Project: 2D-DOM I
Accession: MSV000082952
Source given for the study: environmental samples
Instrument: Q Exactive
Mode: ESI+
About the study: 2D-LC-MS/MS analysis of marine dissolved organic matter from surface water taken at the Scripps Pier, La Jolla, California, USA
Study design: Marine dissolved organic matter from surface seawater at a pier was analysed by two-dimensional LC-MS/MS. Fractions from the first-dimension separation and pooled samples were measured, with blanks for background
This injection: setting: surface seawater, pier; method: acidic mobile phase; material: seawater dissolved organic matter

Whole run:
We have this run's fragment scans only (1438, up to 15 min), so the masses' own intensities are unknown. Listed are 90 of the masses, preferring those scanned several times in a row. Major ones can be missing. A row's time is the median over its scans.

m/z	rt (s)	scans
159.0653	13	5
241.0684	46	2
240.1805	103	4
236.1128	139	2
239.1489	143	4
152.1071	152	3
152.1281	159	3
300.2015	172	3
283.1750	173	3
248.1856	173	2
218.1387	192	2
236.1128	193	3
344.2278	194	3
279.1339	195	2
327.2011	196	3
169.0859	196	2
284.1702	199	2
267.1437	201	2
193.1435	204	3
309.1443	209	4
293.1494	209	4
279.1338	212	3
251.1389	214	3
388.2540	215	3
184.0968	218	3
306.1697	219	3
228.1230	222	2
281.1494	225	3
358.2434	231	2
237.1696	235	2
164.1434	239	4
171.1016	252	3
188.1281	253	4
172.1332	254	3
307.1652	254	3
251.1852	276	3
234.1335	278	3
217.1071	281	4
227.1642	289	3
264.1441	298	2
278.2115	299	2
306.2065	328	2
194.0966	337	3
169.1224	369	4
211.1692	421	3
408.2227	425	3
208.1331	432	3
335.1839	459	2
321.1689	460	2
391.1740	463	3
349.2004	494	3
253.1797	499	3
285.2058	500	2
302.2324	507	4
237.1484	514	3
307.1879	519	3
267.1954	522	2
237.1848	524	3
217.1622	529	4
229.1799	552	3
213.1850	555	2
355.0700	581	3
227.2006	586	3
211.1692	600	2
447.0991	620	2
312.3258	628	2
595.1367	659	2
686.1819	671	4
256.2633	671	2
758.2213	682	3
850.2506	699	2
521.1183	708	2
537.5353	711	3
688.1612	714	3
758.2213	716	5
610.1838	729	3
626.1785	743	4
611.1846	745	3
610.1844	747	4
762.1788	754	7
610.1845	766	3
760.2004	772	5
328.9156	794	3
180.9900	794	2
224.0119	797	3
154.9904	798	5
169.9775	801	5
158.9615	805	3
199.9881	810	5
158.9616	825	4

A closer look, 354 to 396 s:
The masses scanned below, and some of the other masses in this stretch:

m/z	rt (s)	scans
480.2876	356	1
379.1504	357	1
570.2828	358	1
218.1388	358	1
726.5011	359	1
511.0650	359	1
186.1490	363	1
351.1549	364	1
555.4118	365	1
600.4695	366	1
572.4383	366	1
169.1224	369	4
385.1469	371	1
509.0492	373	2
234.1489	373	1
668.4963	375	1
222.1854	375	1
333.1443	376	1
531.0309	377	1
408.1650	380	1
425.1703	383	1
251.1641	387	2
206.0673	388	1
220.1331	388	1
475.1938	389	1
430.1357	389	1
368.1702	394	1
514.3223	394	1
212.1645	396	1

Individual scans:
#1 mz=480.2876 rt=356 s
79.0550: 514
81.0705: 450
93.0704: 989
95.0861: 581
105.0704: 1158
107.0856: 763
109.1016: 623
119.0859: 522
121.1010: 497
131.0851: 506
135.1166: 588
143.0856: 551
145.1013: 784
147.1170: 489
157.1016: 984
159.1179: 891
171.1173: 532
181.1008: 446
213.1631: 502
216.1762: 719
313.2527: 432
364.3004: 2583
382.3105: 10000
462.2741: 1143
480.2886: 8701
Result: Precursor loses H3PO4 to 382.3105. By mass alone: 171.1173 C13H15+, 157.1016 C12H13+, 145.1013 C11H13+, 143.0856 C11H11+, 135.1166 C10H15+, 119.0859 C9H11+, 109.1016 C8H13+, 107.0856 C8H11+, 105.0704 C8H9+, 95.0861 C7H11+, 93.0704 C7H9+.

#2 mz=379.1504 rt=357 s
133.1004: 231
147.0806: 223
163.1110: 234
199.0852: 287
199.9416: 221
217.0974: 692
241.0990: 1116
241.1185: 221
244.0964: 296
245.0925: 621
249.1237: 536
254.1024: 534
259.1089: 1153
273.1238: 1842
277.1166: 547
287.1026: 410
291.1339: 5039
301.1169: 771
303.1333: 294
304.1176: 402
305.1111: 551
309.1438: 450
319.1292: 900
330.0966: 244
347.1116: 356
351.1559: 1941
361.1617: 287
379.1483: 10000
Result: Precursor loses CO to 351.1559, C2H4O2 to 319.1292, C6H10O5 to 217.0974. Ranked ion formulas (unconfirmed): C18H23N2O7+, score 0.19.

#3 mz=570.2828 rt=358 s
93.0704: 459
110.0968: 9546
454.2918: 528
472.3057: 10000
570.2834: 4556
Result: Precursor loses H3PO4 to 472.3057. Ranked ion formulas (unconfirmed): C28H45NO9P+, score 0.60. The first would be C28H44NO9P as [M+H]+. If C28H45NO9P+: fragment formulas: 472.3057 C28H42NO5+, 110.0968 C7H12N+, 93.0704 C7H9+.

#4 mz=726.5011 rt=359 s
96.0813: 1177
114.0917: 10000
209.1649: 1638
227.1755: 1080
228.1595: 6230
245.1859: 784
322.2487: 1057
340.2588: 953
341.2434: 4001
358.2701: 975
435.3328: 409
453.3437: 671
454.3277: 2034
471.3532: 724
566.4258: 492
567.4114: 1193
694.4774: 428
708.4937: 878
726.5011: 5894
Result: By mass alone: 114.0917 C6H12NO+, 96.0813 C6H10N+.

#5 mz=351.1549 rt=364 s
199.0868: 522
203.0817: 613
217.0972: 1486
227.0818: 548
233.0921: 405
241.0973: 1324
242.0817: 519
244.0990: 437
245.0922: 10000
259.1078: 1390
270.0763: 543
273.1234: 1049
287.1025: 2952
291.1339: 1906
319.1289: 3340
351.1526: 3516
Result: The ion is C17H23N2O6+.
Fragment ions: 199.0868 = C12H11N2O+ | 203.0817 = C11H11N2O2+ | 217.0972 = C12H13N2O2+ | 233.0921 = C12H13N2O3+ | 241.0973 = C14H13N2O2+ | 242.0817 = C14H12NO3+ | 245.0922 = C13H13N2O3+ | 259.1078 = C14H15N2O3+ | 270.0763 = C15H12NO4+ | 273.1234 = C15H17N2O3+ | 287.1025 = C15H15N2O4+ | 291.1339 = C15H19N2O4+ | 319.1289 = C16H19N2O5+ | 351.1526 = C17H23N2O6+ (precursor)

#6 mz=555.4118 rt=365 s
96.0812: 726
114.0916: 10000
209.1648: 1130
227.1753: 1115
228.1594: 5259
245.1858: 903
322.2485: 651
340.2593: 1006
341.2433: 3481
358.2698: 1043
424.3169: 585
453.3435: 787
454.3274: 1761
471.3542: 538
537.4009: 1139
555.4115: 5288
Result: Likely formula C29H54N4O6 ([M+H]+, ion C29H55N4O6+).
Fragment ions: 96.0812 = C6H10N+ | 114.0916 = C6H12NO+ | 209.1648 = C12H21N2O+ | 227.1753 = C12H23N2O2+ | 228.1594 = C12H22NO3+ | 245.1858 = C12H25N2O3+ | 322.2485 = C18H32N3O2+ | 340.2593 = C18H34N3O3+ | 341.2433 = C18H33N2O4+ | 358.2698 = C18H36N3O4+ | 424.3169 = C23H42N3O4+ | 453.3435 = C24H45N4O4+ | 454.3274 = C24H44N3O5+ | 471.3542 = C24H47N4O5+ | 537.4009 = C29H53N4O5+ | 555.4115 = C29H55N4O6+ (precursor)
Candidates for C29H54N4O6 [M+H]+, with the chance of each: 0.16 CCCCC(=O)NCCCCCC(=O)NCCCCCC(=O)NCCCCCC(=O)NCCCCCC(=O)O (in silico) | 0.84 other

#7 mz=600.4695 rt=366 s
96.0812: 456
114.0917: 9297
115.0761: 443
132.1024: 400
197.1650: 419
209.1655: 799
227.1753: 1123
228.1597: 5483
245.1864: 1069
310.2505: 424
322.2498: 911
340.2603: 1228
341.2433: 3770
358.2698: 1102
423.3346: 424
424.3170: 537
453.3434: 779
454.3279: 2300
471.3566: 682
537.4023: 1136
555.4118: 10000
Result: Precursor loses C2H7N to 555.4118. By mass alone: 114.0917 C6H12NO+.

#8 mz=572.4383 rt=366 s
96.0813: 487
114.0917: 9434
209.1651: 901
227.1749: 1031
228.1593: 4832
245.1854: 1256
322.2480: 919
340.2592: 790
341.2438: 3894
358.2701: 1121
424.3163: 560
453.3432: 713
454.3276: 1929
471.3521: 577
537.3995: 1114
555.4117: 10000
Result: Elutes with scan 6, and the two masses fit one molecule, C29H54N4O6, as [M+H]+ there and [M+NH4]+ here. The ion is then C29H58N5O6+.
Fragment ions: 96.0813 = C6H10N+ | 114.0917 = C6H12NO+ | 209.1651 = C12H21N2O+ | 228.1593 = C12H22NO3+ | 340.2592 = C18H34N3O3+ | 341.2438 = C18H33N2O4+ | 358.2701 = C18H36N3O4+ | 453.3432 = C24H45N4O4+ | 454.3276 = C24H44N3O5+ | 555.4117 = C29H55N4O6+

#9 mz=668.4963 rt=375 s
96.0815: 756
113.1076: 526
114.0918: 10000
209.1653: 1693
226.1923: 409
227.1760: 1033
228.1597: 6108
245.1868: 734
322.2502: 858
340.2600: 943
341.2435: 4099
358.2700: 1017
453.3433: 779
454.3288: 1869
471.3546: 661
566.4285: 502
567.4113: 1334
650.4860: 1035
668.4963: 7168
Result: Likely formula C35H65N5O7 ([M+H]+, ion C35H66N5O7+).
Fragment ions: 96.0815 = C6H10N+ | 113.1076 = C6H13N2+ | 114.0918 = C6H12NO+ | 209.1653 = C12H21N2O+ | 226.1923 = C12H24N3O+ | 227.1760 = C12H23N2O2+ | 228.1597 = C12H22NO3+ | 245.1868 = C12H25N2O3+ | 322.2502 = C18H32N3O2+ | 340.2600 = C18H34N3O3+ | 341.2435 = C18H33N2O4+ | 358.2700 = C18H36N3O4+ | 453.3433 = C24H45N4O4+ | 454.3288 = C24H44N3O5+ | 471.3546 = C24H47N4O5+ | 566.4285 = C30H56N5O5+ | 567.4113 = C30H55N4O6+ | 650.4860 = C35H64N5O6+ | 668.4963 = C35H66N5O7+ (precursor)
Candidates for C35H65N5O7 [M+H]+, with the chance of each: 0.07 CCCCC(=O)NCCCCCC(=O)NCCCCCC(=O)NCCCCCC(=O)NCCCCCC(=O)NCCCCCC(=O)O (in silico) | 0.03 CC(C)CC(=O)NCCCCCC(=O)NCCCCCC(=O)NCCCCCC(=O)NCCCCCC(=O)NCCCCCC(=O)O (in silico) | 0.90 other

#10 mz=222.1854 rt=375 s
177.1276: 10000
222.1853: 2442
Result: The ion is C14H24NO+.
Fragment ions: 177.1276 = C12H17O+ | 222.1853 = C14H24NO+ (precursor)

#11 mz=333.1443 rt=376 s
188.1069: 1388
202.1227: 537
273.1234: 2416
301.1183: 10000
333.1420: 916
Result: Likely formula C17H20N2O5 ([M+H]+, ion C17H21N2O5+).
Fragment ions: 188.1069 = C12H14NO+ | 202.1227 = C13H16NO+ | 273.1234 = C15H17N2O3+ | 301.1183 = C16H17N2O4+ | 333.1420 = C17H21N2O5+ (precursor)

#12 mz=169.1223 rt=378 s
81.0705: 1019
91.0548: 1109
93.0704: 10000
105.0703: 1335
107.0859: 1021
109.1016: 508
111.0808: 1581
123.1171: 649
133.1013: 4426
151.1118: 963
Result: The ion is C10H17O2+.
Fragment ions: 81.0705 = C6H9+ | 91.0548 = C7H7+ | 93.0704 = C7H9+ | 105.0703 = C8H9+ | 107.0859 = C8H11+ | 109.1016 = C8H13+ | 111.0808 = C7H11O+ | 123.1171 = C9H15+ | 133.1013 = C10H13+ | 151.1118 = C10H15O+

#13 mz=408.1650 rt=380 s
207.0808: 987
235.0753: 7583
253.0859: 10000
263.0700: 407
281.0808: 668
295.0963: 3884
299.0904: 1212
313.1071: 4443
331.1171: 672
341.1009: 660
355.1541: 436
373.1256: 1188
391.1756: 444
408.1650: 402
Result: Likely formula C20H22O8 ([M+NH4]+, ion C20H26NO8+). Much of the strong signal is not assigned to this ion.

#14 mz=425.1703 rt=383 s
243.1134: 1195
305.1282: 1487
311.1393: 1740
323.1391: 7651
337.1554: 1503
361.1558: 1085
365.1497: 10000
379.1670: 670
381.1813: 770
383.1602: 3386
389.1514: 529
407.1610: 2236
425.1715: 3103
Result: Likely formula C23H24N2O6 ([M+H]+, ion C23H25N2O6+).
Fragment ions: 243.1134 = C14H15N2O2+ | 305.1282 = C19H17N2O2+ | 311.1393 = C18H19N2O3+ | 323.1391 = C19H19N2O3+ | 337.1554 = C20H21N2O3+ | 361.1558 = C22H21N2O3+ | 365.1497 = C21H21N2O4+ | 379.1670 = C22H23N2O4+ | 381.1813 = C22H25N2O4+ | 383.1602 = C21H23N2O5+ | 389.1514 = C23H21N2O4+ | 407.1610 = C23H23N2O5+ | 425.1715 = C23H25N2O6+ (precursor)

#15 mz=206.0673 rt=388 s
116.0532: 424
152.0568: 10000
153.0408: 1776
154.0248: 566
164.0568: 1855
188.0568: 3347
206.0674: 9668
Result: The ion is C8H8N5O2+.
Fragment ions: 152.0568 = C5H6N5O+ | 153.0408 = C5H5N4O2+ | 164.0568 = C6H6N5O+ | 188.0568 = C8H6N5O+ | 206.0674 = C8H8N5O2+ (precursor)

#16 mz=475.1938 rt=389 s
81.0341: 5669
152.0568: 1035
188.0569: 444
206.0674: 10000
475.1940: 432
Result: Ion formula probably C23H32NaO9+. This ion alone may not settle the call. Much of the strong signal is not assigned to this ion.

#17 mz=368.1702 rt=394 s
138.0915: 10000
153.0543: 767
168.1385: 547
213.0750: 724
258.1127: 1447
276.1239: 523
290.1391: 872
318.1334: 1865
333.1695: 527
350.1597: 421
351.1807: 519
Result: The ion is C18H26NO7+.
Fragment ions: 138.0915 = C8H12NO+ | 153.0543 = C8H9O3+ | 168.1385 = C10H18NO+ | 258.1127 = C15H16NO3+ | 276.1239 = C15H18NO4+ | 290.1391 = C16H20NO4+ | 318.1334 = C17H20NO5+ | 350.1597 = C18H24NO6+

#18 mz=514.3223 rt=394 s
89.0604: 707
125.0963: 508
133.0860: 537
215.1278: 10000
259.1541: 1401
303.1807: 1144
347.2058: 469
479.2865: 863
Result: Likely formula C23H44O11 ([M+NH4]+, ion C23H48NO11+).
Fragment ions: 89.0604 = C4H9O2+ | 125.0963 = C8H13O+ | 133.0860 = C6H13O3+ | 215.1278 = C11H19O4+ | 259.1541 = C13H23O5+ | 479.2865 = C23H43O10+
Candidates for C23H44O11 [M+NH4]+, with the chance of each: 0.15 O=C(O)CCCCCCCC(=O)OCCOCCOCCOCCOCCOCCOCCO (in silico) | 0.07 O=C(CCCCCCCC(=O)OCCOCCOCCOCCO)OCCOCCOCCO (in silico) | 0.78 other

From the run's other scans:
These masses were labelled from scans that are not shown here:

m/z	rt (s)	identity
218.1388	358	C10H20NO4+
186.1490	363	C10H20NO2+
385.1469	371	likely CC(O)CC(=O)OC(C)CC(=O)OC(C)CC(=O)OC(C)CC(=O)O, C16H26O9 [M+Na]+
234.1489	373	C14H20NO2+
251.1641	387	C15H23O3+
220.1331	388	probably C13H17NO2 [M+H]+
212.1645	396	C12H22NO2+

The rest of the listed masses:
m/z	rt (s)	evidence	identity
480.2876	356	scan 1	no label
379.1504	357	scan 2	no label
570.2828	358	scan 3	no label
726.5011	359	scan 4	no label
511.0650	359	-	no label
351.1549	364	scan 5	C17H23N2O6+
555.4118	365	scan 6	probably C29H54N4O6 [M+H]+
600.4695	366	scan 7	no label
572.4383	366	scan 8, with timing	probably [M+NH4]+ of the molecule that gives 555.4118 (C29H54N4O6)
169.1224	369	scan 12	C10H17O2+
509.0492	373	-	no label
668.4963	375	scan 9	probably C35H65N5O7 [M+H]+
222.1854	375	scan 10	C14H24NO+
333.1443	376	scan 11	probably C17H20N2O5 [M+H]+
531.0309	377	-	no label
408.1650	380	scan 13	probably C20H22O8 [M+NH4]+ (the spectrum may be mixed)
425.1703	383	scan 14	probably C23H24N2O6 [M+H]+
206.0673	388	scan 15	C8H8N5O2+
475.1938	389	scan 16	tentatively C23H32NaO9+ (the spectrum may be mixed)
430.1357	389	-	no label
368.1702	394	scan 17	C18H26NO7+
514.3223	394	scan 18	probably C23H44O11 [M+NH4]+

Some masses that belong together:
- At 365 s, 2 masses probably come from one molecule, C29H54N4O6: 555.4118 [M+H]+ and 572.4383 [M+NH4]+.